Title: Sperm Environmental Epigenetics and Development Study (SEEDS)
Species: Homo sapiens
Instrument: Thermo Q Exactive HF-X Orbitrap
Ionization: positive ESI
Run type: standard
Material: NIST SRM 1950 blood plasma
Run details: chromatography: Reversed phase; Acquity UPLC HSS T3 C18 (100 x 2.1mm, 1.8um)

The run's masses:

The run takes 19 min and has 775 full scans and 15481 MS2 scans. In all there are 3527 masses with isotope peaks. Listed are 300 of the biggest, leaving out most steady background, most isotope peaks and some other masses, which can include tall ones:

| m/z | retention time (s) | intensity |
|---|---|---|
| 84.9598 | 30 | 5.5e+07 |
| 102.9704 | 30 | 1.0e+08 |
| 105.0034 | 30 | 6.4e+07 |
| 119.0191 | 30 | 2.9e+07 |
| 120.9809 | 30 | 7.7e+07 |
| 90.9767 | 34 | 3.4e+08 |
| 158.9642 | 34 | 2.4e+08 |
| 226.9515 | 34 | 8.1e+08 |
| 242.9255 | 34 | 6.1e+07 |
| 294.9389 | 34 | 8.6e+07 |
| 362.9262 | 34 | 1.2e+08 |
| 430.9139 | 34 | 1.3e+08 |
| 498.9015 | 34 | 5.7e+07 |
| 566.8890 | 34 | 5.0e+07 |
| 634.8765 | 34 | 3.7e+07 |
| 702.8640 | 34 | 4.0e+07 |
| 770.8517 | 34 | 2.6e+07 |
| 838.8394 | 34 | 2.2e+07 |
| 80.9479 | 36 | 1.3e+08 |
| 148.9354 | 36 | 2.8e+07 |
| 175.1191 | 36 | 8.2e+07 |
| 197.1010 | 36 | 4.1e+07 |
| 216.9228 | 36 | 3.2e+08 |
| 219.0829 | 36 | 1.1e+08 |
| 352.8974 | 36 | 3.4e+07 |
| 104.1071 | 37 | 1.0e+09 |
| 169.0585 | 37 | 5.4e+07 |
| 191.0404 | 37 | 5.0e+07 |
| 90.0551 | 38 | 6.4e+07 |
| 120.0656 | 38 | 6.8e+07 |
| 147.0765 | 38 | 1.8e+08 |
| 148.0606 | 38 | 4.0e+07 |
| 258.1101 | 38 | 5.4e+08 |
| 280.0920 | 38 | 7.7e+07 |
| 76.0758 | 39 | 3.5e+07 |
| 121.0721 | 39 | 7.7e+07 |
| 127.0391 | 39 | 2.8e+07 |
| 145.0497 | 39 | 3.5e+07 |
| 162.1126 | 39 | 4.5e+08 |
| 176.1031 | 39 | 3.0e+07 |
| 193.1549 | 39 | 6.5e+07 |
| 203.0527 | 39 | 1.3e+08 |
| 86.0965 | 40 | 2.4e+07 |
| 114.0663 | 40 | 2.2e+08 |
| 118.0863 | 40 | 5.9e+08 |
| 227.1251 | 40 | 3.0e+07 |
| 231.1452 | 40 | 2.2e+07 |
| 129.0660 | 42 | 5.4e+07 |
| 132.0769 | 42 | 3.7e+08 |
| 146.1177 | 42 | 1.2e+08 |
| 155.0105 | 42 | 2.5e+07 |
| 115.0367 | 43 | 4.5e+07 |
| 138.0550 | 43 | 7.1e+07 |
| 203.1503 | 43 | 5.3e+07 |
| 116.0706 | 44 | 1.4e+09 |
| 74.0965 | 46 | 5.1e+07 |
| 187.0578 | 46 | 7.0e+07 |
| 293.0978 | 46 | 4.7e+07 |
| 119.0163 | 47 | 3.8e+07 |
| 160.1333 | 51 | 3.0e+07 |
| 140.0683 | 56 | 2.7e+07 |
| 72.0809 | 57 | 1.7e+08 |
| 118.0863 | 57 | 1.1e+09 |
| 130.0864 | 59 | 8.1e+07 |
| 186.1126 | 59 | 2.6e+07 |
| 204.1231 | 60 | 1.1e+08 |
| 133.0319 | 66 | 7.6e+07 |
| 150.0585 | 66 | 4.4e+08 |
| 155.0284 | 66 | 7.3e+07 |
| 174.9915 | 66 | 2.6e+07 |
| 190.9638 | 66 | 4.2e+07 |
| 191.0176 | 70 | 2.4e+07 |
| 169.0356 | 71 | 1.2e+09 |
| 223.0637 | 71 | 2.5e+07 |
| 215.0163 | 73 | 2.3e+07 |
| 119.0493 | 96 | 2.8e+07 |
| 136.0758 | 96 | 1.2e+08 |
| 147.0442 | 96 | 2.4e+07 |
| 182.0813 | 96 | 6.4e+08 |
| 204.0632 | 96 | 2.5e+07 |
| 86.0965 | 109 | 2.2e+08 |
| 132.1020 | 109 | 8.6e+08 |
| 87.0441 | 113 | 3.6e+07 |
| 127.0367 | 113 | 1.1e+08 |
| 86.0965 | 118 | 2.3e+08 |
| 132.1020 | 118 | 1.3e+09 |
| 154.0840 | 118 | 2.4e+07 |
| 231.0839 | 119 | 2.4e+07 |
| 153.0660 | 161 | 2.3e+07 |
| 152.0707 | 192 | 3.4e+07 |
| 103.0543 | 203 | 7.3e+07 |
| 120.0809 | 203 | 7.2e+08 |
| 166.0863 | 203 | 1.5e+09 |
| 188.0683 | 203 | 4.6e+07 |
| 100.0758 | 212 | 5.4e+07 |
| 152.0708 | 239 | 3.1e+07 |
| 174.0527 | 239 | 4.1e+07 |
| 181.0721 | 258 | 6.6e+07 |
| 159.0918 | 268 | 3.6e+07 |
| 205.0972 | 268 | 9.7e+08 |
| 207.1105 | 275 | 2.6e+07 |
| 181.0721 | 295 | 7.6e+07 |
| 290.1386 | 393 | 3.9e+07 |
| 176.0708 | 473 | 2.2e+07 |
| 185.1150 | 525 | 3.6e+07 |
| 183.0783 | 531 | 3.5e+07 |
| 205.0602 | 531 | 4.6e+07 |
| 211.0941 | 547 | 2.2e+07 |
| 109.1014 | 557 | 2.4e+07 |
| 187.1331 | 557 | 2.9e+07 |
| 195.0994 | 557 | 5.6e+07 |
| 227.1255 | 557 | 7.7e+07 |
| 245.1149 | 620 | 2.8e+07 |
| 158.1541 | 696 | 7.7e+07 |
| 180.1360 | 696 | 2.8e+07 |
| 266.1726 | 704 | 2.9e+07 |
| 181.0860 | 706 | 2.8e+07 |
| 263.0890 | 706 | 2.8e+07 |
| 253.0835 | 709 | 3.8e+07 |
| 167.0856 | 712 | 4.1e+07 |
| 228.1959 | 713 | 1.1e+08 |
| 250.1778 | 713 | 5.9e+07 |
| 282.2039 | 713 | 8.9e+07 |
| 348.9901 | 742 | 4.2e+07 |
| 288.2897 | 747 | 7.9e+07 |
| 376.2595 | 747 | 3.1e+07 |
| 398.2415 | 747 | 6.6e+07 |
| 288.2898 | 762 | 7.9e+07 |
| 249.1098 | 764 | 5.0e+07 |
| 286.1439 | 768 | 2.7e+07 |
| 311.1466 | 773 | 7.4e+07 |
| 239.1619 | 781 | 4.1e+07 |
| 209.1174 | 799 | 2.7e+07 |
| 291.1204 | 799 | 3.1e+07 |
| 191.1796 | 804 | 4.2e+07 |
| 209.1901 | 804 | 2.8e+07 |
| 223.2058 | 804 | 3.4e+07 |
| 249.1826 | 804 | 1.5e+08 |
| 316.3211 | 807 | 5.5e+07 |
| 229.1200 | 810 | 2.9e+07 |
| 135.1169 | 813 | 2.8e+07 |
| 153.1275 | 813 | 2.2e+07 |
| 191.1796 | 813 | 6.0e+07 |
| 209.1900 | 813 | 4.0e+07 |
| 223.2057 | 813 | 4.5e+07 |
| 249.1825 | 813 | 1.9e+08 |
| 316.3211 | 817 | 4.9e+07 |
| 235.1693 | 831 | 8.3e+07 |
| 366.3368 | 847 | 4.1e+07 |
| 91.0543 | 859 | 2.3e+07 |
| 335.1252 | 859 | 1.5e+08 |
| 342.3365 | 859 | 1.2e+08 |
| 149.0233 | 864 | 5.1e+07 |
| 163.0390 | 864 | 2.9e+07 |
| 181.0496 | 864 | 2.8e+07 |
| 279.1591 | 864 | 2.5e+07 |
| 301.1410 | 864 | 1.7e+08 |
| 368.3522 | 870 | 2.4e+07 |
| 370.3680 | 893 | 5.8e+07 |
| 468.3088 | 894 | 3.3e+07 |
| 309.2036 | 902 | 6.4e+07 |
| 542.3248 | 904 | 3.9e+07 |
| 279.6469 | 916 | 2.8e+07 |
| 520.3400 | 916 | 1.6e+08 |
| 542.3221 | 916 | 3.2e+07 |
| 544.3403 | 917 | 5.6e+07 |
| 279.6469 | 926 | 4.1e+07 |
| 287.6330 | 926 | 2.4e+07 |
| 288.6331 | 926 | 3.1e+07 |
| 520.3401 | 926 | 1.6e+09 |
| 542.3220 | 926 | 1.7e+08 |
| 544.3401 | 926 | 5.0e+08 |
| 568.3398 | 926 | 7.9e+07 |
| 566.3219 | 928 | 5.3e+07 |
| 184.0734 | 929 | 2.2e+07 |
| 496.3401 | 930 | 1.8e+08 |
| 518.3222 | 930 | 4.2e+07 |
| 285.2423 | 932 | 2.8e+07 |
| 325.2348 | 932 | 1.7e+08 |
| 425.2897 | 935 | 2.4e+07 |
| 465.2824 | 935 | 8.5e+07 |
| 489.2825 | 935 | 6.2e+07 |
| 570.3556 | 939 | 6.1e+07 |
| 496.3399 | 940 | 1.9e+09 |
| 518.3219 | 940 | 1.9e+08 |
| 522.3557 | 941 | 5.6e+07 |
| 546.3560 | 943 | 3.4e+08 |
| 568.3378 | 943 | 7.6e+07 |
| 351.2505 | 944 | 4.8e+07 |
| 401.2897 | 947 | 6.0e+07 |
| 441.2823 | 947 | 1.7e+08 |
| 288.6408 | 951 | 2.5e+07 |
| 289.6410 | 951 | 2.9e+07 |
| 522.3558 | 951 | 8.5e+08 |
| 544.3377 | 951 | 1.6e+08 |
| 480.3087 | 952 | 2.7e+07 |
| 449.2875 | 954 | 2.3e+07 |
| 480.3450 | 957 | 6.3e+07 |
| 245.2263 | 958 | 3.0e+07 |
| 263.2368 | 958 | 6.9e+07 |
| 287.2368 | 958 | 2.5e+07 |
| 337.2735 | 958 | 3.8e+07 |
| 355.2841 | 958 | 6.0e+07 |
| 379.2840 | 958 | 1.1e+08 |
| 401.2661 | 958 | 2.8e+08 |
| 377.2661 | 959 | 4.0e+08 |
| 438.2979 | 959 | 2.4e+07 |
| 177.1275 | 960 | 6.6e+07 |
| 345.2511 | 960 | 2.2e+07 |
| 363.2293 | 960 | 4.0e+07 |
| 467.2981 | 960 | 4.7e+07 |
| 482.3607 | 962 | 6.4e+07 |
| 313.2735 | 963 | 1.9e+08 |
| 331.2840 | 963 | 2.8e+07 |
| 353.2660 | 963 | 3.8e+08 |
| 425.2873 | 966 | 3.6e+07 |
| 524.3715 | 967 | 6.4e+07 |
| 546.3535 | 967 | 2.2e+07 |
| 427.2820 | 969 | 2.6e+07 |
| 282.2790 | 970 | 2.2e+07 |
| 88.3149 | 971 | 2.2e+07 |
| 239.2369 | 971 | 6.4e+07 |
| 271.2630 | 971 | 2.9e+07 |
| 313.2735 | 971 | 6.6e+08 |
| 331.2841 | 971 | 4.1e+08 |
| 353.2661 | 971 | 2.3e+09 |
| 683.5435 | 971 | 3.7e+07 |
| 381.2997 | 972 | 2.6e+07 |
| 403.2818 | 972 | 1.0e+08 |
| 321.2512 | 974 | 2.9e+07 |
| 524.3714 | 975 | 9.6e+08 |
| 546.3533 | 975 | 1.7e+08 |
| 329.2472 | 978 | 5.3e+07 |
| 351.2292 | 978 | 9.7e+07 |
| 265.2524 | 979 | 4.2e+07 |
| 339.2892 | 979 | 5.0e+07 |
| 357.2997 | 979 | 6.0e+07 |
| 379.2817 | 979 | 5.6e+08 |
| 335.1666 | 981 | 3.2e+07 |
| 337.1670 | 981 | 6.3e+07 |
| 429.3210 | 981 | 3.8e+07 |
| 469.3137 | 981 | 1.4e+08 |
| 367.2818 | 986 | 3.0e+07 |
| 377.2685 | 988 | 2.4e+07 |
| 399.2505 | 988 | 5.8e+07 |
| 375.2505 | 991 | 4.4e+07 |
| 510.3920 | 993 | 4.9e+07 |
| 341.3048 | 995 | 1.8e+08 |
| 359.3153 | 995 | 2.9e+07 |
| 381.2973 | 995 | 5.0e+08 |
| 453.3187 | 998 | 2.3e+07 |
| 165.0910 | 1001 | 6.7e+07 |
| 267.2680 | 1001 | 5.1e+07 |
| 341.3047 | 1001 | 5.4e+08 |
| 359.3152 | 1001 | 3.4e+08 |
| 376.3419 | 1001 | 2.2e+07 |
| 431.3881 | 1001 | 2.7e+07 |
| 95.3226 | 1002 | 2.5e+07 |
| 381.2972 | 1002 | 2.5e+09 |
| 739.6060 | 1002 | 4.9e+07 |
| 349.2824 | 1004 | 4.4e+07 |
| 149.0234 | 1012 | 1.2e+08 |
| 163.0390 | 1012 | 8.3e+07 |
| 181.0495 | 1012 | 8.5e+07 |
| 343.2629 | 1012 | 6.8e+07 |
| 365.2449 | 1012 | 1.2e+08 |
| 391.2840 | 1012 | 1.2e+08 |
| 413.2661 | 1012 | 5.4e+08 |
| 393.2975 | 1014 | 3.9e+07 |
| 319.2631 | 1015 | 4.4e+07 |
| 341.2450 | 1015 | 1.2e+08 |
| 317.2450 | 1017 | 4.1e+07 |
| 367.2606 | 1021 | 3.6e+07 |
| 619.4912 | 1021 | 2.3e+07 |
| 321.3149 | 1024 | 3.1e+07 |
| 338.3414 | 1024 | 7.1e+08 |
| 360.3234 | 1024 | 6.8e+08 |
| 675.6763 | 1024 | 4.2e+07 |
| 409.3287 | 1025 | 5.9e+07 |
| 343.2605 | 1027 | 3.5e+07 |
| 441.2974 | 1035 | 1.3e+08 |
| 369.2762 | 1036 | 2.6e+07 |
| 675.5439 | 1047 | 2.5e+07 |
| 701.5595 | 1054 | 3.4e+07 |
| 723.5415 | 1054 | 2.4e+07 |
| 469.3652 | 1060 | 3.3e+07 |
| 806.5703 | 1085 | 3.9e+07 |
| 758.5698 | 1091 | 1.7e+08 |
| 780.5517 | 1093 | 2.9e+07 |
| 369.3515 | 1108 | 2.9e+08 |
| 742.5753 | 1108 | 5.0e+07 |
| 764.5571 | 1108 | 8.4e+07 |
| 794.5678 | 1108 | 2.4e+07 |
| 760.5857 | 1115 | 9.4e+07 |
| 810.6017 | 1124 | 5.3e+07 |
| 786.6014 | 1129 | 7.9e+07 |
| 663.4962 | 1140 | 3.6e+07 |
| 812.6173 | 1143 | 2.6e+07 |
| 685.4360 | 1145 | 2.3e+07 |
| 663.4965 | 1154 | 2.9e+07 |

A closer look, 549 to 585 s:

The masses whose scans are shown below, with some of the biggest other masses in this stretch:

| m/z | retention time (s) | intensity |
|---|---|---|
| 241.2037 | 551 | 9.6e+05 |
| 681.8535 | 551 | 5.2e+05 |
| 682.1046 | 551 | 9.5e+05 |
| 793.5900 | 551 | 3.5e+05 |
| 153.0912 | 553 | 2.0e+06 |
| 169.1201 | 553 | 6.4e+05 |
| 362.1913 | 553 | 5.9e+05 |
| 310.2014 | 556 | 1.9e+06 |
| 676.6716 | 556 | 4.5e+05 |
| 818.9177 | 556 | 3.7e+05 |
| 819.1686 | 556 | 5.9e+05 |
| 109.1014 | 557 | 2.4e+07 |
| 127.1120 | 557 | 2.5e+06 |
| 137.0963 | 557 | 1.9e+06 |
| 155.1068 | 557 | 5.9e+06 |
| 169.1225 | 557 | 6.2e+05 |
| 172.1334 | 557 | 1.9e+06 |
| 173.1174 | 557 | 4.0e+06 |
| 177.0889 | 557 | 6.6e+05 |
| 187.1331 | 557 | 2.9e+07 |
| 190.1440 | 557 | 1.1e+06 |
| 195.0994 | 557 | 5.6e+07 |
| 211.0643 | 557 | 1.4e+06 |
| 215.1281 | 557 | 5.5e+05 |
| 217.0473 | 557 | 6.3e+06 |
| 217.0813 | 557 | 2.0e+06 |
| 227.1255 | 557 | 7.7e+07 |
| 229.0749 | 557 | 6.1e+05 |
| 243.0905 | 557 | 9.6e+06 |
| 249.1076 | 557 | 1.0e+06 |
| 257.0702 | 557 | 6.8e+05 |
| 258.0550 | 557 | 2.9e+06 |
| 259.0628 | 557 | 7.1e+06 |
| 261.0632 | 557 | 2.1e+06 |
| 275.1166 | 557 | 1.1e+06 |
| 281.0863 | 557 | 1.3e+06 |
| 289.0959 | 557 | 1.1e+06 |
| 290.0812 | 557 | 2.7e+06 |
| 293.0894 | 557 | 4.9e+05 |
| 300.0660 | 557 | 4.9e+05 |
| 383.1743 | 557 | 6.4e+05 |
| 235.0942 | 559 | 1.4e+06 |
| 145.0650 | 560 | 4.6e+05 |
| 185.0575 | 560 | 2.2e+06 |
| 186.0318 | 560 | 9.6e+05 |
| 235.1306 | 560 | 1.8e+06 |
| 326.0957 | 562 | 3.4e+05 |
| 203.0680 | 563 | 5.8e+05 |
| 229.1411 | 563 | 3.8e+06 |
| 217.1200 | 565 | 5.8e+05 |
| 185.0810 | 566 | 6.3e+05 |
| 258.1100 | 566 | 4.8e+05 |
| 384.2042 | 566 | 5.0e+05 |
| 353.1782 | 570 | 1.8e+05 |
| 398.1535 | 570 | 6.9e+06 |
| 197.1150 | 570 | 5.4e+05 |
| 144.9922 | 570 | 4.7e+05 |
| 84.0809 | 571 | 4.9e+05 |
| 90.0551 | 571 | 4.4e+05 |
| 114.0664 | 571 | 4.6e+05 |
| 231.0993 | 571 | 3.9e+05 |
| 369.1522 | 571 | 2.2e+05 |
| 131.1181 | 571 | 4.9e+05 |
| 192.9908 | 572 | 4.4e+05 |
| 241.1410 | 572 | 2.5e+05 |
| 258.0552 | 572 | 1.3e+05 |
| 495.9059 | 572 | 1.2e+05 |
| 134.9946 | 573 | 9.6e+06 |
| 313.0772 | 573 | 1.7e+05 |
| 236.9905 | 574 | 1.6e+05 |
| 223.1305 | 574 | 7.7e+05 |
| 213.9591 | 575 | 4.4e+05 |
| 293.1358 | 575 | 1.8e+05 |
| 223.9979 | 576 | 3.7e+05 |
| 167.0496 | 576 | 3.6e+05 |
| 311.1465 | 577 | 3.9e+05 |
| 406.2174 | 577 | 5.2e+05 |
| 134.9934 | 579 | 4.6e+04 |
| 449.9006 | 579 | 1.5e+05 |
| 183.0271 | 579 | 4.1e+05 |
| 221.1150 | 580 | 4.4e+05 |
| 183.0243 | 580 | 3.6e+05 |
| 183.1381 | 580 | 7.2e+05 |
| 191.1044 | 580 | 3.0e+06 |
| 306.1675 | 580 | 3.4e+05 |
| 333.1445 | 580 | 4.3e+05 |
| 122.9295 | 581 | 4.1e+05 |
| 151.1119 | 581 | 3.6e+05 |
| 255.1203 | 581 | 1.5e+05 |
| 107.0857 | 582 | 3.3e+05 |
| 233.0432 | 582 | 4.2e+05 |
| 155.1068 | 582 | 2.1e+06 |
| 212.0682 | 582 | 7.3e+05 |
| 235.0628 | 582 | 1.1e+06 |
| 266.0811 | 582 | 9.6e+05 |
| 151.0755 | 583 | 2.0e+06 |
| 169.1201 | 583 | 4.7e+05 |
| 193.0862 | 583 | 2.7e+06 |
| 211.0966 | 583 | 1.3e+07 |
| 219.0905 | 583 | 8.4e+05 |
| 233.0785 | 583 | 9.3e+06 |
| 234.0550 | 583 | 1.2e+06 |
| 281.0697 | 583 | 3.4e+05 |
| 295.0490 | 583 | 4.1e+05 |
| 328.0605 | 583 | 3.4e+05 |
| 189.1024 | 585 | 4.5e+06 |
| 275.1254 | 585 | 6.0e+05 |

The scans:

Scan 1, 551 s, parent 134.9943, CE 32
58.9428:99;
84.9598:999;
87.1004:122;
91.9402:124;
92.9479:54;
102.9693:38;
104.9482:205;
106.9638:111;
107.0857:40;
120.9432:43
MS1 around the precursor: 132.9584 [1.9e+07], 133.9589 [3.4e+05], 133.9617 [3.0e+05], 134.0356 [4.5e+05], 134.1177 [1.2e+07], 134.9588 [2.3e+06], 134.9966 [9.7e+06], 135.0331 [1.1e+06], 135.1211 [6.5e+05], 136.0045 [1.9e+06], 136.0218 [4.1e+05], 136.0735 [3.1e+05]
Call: Likely inorganic or metal-containing ion.

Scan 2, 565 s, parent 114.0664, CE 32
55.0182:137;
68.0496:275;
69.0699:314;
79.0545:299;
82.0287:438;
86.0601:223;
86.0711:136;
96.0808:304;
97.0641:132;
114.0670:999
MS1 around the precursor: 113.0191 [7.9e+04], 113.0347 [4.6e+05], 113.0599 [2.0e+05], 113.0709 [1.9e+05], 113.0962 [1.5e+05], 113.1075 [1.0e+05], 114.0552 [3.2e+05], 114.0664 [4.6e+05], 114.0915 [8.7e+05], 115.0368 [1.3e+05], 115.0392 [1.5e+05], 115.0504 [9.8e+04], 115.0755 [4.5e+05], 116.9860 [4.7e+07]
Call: Ion formula C4H8N3O+; adduct and structure open. The spectrum may be mixed.

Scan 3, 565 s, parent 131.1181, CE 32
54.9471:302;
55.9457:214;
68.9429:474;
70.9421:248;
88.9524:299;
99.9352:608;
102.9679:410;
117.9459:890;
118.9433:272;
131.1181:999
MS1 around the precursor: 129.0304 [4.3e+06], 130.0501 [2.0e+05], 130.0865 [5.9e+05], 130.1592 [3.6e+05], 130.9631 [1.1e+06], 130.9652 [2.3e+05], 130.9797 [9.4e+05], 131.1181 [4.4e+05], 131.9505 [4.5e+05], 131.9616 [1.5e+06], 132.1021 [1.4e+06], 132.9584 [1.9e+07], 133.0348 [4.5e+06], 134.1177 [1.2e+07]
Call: Likely inorganic or metal-containing ion. The spectrum may be mixed.

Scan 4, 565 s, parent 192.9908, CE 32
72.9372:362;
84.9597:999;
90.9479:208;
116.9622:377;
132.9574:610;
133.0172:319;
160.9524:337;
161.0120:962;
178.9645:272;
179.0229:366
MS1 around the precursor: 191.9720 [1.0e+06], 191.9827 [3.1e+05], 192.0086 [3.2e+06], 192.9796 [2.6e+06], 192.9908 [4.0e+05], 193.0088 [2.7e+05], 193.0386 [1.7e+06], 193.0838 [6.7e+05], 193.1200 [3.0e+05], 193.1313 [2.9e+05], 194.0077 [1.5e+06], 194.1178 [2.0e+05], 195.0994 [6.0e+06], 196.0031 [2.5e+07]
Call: Likely inorganic or metal-containing ion. The spectrum may be mixed.

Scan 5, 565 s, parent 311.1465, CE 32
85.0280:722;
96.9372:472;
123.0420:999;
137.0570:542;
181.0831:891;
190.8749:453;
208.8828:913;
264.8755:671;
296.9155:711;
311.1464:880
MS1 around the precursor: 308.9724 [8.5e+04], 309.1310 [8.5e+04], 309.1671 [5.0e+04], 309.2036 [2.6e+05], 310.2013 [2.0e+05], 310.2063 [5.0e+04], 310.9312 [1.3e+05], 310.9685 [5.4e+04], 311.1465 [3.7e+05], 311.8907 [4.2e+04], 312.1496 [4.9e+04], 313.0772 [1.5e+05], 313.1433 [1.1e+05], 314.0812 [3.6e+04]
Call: Best ion formula, uncertain: C14H24NaO6+. This spectrum alone may not be enough to confirm it. Much of the strong signal is not assigned to this ion.

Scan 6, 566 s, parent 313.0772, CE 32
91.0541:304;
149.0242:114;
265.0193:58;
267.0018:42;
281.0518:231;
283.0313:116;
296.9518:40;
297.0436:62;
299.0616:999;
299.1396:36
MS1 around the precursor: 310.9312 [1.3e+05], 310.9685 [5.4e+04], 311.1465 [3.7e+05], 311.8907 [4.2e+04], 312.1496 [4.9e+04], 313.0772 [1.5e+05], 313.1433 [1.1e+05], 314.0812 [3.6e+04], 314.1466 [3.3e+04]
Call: Precursor loses CH4O to 281.0518. Small ions: 91.0541 C7H7+. Often a marker: 91.0541 (benzyl or tropylium); isomers are possible.

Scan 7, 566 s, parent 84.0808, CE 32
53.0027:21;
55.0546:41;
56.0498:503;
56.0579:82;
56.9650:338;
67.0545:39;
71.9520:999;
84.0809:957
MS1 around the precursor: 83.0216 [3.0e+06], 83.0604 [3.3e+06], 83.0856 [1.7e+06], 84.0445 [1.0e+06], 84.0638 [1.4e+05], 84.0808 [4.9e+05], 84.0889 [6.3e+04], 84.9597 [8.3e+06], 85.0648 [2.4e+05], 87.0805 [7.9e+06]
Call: Ion formula C5H10N+; adduct and structure open. The spectrum may be mixed.

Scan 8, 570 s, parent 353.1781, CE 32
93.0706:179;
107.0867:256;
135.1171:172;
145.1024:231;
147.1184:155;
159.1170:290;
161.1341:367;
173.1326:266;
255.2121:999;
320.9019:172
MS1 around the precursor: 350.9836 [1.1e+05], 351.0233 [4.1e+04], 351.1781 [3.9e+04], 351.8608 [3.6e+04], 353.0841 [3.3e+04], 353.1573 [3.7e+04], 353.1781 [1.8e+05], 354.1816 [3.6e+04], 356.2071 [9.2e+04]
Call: Small ions: 173.1326 C13H17+, 159.1170 C12H15+, 135.1171 C10H15+.

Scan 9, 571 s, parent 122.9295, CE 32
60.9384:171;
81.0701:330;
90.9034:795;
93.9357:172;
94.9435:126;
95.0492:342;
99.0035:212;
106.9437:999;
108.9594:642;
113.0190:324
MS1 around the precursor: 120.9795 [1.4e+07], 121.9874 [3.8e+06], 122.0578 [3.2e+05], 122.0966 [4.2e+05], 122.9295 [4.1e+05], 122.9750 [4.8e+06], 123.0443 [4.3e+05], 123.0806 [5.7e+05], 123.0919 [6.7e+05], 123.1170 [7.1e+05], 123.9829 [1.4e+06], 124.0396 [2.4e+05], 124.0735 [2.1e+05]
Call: Precursor loses CH4O to 90.9034. The spectrum may be mixed.

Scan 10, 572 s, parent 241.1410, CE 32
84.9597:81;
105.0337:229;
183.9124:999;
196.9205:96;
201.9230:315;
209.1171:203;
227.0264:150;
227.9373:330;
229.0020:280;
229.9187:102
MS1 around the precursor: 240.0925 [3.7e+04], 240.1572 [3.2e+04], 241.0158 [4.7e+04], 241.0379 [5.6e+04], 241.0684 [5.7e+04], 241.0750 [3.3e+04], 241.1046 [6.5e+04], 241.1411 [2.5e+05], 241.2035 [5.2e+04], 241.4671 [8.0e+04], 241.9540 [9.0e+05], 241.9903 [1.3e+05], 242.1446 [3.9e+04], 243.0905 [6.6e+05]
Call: Best ion formula, uncertain: C17H19O+. The selected precursor is its M+2 isotope peak. The spectrum may be mixed.

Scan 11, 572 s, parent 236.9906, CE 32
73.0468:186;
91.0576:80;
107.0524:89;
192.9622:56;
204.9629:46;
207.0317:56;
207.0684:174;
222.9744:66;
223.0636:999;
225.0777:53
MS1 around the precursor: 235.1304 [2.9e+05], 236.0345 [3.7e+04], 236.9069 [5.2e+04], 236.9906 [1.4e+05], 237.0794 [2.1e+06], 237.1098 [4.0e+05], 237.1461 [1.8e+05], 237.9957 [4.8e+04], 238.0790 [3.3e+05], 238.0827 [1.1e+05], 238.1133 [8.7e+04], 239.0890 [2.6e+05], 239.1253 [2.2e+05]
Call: Likely siloxane background ion. The spectrum may be mixed.

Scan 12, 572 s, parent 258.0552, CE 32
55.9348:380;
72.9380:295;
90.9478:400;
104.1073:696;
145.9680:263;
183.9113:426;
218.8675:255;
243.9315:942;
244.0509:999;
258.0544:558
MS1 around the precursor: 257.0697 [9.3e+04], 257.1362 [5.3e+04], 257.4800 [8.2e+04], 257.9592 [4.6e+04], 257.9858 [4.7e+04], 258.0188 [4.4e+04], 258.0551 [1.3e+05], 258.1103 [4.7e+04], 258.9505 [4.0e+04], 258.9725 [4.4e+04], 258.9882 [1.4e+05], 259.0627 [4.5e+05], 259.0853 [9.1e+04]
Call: Likely inorganic or metal-containing ion. The spectrum may be mixed.

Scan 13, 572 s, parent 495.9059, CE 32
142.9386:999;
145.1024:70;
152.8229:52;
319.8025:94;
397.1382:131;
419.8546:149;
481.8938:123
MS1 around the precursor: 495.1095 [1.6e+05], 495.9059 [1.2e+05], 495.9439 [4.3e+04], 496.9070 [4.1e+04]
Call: Likely inorganic or metal-containing ion.

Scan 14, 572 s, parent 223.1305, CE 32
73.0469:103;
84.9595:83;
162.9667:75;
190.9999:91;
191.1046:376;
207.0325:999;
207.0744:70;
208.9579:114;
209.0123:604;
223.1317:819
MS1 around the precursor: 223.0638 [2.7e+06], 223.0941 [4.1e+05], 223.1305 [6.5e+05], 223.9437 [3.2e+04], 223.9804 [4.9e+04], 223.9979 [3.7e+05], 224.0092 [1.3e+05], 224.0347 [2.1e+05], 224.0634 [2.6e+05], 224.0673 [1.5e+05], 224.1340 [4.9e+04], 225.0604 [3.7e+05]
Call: Likely siloxane background ion. The spectrum may be mixed.

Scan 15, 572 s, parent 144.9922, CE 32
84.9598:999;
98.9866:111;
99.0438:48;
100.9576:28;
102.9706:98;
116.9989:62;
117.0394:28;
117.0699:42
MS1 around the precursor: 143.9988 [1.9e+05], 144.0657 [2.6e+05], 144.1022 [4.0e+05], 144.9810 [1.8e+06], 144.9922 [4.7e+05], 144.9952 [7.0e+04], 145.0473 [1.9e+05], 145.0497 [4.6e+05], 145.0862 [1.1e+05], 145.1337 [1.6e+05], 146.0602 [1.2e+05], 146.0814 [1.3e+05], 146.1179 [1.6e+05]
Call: Likely inorganic or metal-containing ion. The spectrum may be mixed.

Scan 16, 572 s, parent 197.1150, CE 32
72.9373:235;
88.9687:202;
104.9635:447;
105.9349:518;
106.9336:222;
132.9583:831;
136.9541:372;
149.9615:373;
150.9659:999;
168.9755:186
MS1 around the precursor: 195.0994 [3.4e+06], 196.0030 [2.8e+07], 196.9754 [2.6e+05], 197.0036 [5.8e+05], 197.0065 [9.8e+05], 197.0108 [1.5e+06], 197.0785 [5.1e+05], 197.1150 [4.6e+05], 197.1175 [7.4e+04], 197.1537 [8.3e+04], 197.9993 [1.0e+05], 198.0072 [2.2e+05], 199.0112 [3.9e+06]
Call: Likely inorganic or metal-containing ion. The spectrum may be mixed.

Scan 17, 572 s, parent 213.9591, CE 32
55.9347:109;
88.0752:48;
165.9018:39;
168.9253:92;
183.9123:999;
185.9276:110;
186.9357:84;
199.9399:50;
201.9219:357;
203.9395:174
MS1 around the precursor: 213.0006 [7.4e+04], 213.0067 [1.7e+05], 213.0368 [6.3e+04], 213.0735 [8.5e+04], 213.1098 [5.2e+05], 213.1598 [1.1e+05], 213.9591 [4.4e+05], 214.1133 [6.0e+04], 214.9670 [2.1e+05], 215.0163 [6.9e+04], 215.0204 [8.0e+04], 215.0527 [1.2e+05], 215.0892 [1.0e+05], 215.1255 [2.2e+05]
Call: Likely inorganic or metal-containing ion.

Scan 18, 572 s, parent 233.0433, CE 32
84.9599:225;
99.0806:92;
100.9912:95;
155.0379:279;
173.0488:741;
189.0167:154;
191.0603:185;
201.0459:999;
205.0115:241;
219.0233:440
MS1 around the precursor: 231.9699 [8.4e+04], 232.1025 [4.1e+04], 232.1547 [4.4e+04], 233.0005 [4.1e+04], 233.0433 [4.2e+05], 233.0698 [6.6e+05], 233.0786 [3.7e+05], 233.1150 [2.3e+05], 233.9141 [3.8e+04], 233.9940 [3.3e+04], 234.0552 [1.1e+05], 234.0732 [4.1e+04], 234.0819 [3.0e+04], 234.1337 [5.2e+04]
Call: Not annotated. The spectrum may be mixed.

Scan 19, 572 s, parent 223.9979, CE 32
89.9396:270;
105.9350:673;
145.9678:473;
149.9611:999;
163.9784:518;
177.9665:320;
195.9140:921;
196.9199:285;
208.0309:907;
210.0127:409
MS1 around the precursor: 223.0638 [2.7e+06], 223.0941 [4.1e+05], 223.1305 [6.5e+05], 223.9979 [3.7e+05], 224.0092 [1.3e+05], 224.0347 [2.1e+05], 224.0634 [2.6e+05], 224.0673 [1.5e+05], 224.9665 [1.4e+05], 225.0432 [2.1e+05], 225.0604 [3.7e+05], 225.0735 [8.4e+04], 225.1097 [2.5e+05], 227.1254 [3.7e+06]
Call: Likely inorganic or metal-containing ion. The spectrum may be mixed.

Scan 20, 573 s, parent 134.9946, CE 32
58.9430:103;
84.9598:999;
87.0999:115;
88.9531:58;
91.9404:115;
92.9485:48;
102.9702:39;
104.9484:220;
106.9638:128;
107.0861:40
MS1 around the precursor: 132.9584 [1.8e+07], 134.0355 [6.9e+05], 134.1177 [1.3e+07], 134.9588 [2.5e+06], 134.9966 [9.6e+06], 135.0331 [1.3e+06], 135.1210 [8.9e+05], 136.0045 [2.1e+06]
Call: Likely inorganic or metal-containing ion.

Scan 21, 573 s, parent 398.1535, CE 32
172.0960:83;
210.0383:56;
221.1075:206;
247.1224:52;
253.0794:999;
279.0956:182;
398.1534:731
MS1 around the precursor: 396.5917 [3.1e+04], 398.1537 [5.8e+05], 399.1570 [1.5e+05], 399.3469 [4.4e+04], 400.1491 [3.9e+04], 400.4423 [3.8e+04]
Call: Likely O=C(O)COCCN1CCN(C2=Nc3ccccc3Sc3ccccc32)CC1 (C21H23N3O3S, [M+H]+). Likely class: Benzothiazepines.
Peaks:
- 398.1534 C21H24N3O3S+ (precursor)
- 279.0956 C17H15N2S+
- 253.0794 C15H13N2S+
- 247.1224 C17H15N2+
- 221.1075 C15H13N2+
- 210.0383 C13H8NS+ from *C1=Nc2ccccc2Sc2ccccc21
- 172.0960 C8H14NO3+
Candidates for C21H23N3O3S [M+H]+, with the chance of each:
- O=C(O)COCCN1CCN(C2=Nc3ccccc3Sc3ccccc32)CC1 (0.75)
- not listed (0.25)

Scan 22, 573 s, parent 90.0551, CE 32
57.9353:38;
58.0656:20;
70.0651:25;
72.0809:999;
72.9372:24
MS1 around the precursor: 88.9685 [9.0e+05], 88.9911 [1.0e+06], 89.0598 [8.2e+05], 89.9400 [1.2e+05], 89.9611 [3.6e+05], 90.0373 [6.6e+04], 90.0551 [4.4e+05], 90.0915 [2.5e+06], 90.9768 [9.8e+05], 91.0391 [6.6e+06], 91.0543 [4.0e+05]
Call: Best ion formula, uncertain: C3H8NO2+. Much of the strong signal is not assigned to this ion. The spectrum may be mixed.

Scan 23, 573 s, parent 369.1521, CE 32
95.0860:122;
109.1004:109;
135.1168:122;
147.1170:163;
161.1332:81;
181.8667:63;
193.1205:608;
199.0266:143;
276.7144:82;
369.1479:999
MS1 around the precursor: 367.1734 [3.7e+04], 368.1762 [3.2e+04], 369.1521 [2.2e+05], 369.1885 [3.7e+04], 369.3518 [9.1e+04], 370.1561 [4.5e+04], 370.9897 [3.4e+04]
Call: Precursor loses C6H8O6 to 193.1205. Candidate ion formulas, none certain: C16H26NaO8+, score 0.68. If right, neutral C16H26O8, [M+Na]+. Assuming C16H26NaO8+: assigned ions: 193.1205 C10H18NaO2+, 161.1332 C12H17+, 147.1170 C11H15+, 135.1168 C10H15+, 109.1004 C8H13+, 95.0860 C7H11+.

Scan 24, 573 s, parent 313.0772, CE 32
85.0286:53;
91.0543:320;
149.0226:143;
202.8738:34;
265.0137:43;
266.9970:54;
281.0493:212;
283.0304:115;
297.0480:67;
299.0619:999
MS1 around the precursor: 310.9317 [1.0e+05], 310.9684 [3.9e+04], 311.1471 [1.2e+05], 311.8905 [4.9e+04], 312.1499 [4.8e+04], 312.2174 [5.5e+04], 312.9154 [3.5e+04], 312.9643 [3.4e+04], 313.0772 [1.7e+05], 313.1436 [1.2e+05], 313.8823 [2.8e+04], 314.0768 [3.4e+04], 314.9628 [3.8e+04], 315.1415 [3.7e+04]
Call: Small ions: 91.0543 C7H7+, 85.0286 C4H5O2+. Often a marker: 91.0543 (benzyl or tropylium); isomers are possible. The spectrum may be mixed.

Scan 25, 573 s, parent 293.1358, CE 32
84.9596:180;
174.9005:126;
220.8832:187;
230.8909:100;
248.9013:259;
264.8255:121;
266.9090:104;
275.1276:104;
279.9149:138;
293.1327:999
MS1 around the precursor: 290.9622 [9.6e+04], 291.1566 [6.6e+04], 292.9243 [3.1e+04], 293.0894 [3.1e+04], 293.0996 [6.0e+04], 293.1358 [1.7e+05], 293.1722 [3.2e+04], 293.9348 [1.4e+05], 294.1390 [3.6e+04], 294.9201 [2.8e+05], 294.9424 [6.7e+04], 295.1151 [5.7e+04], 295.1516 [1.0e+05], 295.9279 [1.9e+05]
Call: Likely inorganic or metal-containing ion. This scan alone may not settle the call.

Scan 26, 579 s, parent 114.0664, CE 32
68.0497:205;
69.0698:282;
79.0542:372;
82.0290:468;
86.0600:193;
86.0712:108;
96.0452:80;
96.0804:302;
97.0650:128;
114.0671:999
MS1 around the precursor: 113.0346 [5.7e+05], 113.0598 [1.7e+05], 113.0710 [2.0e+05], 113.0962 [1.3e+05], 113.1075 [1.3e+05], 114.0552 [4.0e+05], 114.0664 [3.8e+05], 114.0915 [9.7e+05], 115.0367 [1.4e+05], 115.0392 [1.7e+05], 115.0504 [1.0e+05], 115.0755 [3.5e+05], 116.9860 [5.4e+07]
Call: Ion formula C4H8N3O+; adduct and structure open. The spectrum may be mixed.

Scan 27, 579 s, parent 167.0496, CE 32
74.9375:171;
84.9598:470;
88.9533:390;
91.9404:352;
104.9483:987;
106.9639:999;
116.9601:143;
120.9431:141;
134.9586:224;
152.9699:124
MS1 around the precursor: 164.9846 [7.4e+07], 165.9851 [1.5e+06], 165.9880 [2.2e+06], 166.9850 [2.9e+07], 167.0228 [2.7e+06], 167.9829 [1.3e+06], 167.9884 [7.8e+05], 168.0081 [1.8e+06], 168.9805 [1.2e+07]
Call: Likely inorganic or metal-containing ion. The spectrum may be mixed.

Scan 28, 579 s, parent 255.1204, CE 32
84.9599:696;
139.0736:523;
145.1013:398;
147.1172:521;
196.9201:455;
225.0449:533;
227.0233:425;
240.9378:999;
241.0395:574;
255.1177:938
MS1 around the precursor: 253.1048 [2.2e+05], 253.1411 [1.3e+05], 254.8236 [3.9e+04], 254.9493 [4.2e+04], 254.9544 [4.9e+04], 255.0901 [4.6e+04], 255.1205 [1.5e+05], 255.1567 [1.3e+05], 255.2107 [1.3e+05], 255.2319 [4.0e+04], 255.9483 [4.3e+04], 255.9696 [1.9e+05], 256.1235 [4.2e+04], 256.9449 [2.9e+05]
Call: Small ions: 145.1013 C11H13+. The spectrum may be mixed.

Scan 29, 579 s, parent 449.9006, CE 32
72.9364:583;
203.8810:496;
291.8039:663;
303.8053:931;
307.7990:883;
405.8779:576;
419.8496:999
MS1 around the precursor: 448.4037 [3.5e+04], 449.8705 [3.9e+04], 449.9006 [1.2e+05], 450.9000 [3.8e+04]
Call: Likely inorganic or metal-containing ion.

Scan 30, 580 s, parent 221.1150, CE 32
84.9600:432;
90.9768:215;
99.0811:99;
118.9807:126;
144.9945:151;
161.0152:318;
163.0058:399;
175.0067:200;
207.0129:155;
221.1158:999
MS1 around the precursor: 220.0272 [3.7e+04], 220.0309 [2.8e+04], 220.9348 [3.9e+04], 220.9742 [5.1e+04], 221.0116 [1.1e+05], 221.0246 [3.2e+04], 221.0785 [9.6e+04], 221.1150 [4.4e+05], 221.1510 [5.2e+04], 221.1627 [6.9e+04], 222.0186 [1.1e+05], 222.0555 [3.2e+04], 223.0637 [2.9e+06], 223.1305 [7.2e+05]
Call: Ion formula C11H18NaO3+; adduct and structure open. This ion alone may not settle the call. Much of the strong signal is not assigned to this ion. The spectrum may be mixed.

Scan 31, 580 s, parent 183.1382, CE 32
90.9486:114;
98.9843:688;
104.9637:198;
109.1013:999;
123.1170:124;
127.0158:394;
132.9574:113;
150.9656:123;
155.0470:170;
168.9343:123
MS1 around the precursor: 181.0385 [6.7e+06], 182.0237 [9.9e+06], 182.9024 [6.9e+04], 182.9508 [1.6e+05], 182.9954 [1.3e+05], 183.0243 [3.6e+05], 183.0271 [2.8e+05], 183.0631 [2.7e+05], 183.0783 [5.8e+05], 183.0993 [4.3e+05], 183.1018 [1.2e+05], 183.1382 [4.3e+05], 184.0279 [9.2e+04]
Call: Best ion formula, uncertain: C11H19O2+. This spectrum alone may not be enough to confirm it. Much of the strong signal is not assigned to this ion. The spectrum may be mixed.

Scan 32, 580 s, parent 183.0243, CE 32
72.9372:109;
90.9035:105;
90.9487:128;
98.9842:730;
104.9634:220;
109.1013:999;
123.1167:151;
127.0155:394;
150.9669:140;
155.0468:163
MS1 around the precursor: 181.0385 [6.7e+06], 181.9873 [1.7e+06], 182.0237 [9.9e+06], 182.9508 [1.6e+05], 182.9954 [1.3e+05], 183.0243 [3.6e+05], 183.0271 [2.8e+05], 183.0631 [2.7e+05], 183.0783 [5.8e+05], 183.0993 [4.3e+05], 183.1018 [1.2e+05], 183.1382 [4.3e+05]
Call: Likely inorganic or metal-containing ion. The spectrum may be mixed.

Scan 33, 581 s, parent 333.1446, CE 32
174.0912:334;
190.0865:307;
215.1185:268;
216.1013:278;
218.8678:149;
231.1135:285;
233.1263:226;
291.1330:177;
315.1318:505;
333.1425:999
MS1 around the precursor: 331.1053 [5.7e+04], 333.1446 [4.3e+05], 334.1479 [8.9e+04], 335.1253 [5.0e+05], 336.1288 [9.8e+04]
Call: Precursor loses C2H2O to 291.1330.

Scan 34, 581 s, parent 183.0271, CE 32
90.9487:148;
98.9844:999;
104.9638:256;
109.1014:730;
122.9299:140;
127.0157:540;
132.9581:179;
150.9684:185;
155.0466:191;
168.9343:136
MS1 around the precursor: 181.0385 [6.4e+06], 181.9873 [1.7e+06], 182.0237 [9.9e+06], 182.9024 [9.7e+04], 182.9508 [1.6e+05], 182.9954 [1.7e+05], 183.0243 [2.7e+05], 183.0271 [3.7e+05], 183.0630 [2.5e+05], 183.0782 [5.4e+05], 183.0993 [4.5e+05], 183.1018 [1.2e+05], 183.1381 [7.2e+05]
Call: Likely inorganic or metal-containing ion. The spectrum may be mixed.

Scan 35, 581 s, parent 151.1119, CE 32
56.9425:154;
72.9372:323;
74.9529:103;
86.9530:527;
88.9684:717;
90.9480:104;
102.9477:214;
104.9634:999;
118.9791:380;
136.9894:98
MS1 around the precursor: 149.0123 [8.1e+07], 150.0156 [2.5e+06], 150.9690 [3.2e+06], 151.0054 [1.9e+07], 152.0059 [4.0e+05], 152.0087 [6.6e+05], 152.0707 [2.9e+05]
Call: Best ion formula, uncertain: C10H15O+. This spectrum alone may not be enough to confirm it. Much of the strong signal is not assigned to this ion. The spectrum may be mixed.

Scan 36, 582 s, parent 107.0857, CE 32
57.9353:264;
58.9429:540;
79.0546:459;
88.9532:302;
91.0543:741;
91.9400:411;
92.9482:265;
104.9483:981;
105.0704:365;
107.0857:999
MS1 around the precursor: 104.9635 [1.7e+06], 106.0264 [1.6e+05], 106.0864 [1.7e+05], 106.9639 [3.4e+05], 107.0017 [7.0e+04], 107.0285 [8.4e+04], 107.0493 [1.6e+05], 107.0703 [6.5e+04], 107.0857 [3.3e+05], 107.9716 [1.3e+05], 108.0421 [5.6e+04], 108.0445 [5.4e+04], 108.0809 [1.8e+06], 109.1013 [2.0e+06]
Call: Ion formula C8H11+; adduct and structure open. The spectrum may be mixed.

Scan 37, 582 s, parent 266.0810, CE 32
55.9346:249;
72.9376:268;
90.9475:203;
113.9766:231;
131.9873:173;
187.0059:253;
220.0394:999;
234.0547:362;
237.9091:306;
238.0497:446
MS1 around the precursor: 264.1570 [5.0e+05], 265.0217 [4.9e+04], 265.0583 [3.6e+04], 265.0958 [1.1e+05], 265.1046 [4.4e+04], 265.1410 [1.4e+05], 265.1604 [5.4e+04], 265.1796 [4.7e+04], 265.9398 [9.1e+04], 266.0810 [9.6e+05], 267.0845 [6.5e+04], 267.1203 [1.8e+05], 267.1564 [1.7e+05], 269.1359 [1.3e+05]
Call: Reads as iron adduct ion (FeC9H22O5+).

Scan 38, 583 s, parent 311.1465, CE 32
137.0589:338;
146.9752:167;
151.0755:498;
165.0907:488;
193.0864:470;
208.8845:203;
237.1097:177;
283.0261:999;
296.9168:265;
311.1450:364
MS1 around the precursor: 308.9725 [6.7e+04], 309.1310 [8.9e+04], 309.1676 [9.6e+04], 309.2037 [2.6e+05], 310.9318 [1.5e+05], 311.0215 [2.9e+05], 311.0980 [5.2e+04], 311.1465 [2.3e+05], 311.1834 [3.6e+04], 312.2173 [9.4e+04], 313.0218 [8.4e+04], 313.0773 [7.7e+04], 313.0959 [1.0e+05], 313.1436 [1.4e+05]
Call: Best ion formula, uncertain: C14H24NaO6+. This spectrum alone may not be enough to confirm it. The spectrum may be mixed.

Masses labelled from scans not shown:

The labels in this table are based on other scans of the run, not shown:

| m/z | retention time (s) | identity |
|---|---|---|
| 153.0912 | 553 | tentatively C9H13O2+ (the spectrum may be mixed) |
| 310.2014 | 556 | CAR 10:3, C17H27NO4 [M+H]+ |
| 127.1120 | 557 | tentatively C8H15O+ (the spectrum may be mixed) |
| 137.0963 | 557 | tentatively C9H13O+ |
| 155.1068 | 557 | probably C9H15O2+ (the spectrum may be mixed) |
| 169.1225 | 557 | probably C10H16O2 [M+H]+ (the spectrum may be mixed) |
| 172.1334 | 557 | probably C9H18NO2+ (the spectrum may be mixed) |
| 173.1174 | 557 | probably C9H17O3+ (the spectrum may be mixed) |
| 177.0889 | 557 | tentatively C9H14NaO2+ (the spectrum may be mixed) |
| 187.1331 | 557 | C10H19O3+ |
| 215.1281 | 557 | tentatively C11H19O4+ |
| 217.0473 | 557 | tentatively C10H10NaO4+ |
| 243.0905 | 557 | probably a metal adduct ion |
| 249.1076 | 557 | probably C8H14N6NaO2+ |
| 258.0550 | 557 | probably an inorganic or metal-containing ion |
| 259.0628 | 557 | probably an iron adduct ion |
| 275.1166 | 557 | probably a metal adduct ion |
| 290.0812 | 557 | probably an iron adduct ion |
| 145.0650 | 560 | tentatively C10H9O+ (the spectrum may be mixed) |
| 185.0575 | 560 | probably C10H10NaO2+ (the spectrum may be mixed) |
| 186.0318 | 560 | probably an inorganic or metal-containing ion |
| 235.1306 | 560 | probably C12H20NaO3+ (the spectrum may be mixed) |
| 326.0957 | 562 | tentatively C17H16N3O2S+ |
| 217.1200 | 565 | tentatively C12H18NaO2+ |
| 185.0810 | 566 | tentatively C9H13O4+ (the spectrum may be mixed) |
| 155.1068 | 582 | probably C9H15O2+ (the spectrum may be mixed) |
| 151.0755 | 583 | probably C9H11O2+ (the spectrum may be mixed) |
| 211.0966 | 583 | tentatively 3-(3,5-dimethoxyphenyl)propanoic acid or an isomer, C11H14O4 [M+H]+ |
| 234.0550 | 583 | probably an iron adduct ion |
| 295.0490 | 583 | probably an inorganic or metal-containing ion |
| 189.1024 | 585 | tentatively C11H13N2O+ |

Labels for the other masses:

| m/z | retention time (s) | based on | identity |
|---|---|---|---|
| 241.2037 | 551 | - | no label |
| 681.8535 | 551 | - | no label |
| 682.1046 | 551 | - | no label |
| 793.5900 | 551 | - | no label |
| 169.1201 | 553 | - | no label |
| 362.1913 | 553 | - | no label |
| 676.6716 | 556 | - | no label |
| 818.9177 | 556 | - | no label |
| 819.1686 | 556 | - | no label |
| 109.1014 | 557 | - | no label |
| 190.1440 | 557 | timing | probably [M+NH4]+ of the molecule that gives 173.1174 (C9H16O3) |
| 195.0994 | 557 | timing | probably [M+Na]+ of the molecule that gives 173.1174 (C9H16O3) |
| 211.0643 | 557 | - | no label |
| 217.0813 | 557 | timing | probably [M+2Na-H]+ of the molecule that gives 173.1174 (C9H16O3) |
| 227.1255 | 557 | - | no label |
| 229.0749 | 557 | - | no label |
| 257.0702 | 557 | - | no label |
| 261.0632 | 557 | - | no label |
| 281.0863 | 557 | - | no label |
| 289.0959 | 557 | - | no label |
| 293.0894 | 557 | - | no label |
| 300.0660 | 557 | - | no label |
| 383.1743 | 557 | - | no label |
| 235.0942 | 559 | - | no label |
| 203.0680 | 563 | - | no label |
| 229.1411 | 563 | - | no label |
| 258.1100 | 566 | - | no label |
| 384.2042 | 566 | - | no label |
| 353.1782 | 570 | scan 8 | no label |
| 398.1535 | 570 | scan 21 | likely O=C(O)COCCN1CCN(C2=Nc3ccccc3Sc3ccccc32)CC1, C21H23N3O3S [M+H]+ |
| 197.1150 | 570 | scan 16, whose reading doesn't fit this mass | no label |
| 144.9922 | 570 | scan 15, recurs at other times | probably an inorganic or metal-containing ion (perhaps background, or a peak's tail) |
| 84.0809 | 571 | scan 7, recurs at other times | probably C5H10N+ (the spectrum may be mixed) (perhaps background, or a peak's tail) |
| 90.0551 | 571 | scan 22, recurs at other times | tentatively C3H8NO2+ (the spectrum may be mixed) (perhaps background, or a peak's tail) |
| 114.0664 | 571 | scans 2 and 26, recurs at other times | probably C4H8N3O+ (the spectrum may be mixed) (perhaps background, or a peak's tail) |
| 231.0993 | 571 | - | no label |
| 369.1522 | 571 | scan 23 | no label |
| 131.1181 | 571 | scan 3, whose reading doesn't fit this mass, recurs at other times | no label (perhaps background, or a peak's tail) |
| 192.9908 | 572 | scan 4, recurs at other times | probably an inorganic or metal-containing ion (perhaps background, or a peak's tail) |
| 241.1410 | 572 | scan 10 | perhaps an isotope peak of C17H19O+ |
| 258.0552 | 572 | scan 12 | probably an inorganic or metal-containing ion |
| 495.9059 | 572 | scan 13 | probably an inorganic or metal-containing ion |
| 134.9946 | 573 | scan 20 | probably an inorganic or metal-containing ion |
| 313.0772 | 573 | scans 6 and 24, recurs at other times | no label (perhaps background, or a peak's tail) |
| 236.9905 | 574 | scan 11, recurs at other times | probably a siloxane background ion (perhaps background, or a peak's tail) |
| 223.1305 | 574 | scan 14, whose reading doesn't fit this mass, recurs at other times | no label (perhaps background, or a peak's tail) |
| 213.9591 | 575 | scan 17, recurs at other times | probably an inorganic or metal-containing ion (perhaps background, or a peak's tail) |
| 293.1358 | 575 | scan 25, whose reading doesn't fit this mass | no label |
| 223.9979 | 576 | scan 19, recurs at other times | probably an inorganic or metal-containing ion (perhaps background, or a peak's tail) |
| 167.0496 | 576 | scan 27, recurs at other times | probably an inorganic or metal-containing ion (perhaps background, or a peak's tail) |
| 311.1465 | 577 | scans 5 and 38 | tentatively C14H24NaO6+ (the spectrum may be mixed) |
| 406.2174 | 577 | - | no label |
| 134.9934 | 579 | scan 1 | probably an inorganic or metal-containing ion |
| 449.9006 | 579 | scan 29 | probably an inorganic or metal-containing ion |
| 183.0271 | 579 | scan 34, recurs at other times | probably an inorganic or metal-containing ion (perhaps background, or a peak's tail) |
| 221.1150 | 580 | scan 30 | probably C11H18NaO3+ (the spectrum may be mixed) |
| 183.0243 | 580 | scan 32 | probably an inorganic or metal-containing ion |
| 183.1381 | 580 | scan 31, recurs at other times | tentatively C11H19O2+ (the spectrum may be mixed) (perhaps background, or a peak's tail) |
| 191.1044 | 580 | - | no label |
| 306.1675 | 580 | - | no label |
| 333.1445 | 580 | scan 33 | no label |
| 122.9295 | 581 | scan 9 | no label |
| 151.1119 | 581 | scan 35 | tentatively C10H15O+ (the spectrum may be mixed) |
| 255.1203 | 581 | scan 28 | no label |
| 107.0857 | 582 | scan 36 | probably C8H11+ (the spectrum may be mixed) |
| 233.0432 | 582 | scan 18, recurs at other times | no label (perhaps background, or a peak's tail) |
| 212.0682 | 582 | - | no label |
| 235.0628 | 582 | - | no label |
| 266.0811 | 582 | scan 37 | probably an iron adduct ion |
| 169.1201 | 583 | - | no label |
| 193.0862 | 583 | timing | probably [M+H-H2O]+ of the molecule that gives 211.0966 (tentatively 3-(3,5-dimethoxyphenyl)propanoic acid or an isomer) |
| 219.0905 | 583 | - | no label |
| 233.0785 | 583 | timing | probably [M+Na]+ of the molecule that gives 211.0966 (tentatively 3-(3,5-dimethoxyphenyl)propanoic acid or an isomer) |
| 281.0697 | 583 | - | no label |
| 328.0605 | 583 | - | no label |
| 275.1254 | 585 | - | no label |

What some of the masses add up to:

- At 557 s, 4 masses probably come from one molecule, C9H16O3: 173.1174 [M+H]+, 195.0994 [M+Na]+, 190.1440 [M+NH4]+ and 217.0813 [M+2Na-H]+.
- At 583 s, 3 masses probably come from one molecule, tentatively 3-(3,5-dimethoxyphenyl)propanoic acid or an isomer (C11H14O4): 211.0966 [M+H]+, 233.0785 [M+Na]+ and 193.0862 [M+H-H2O]+.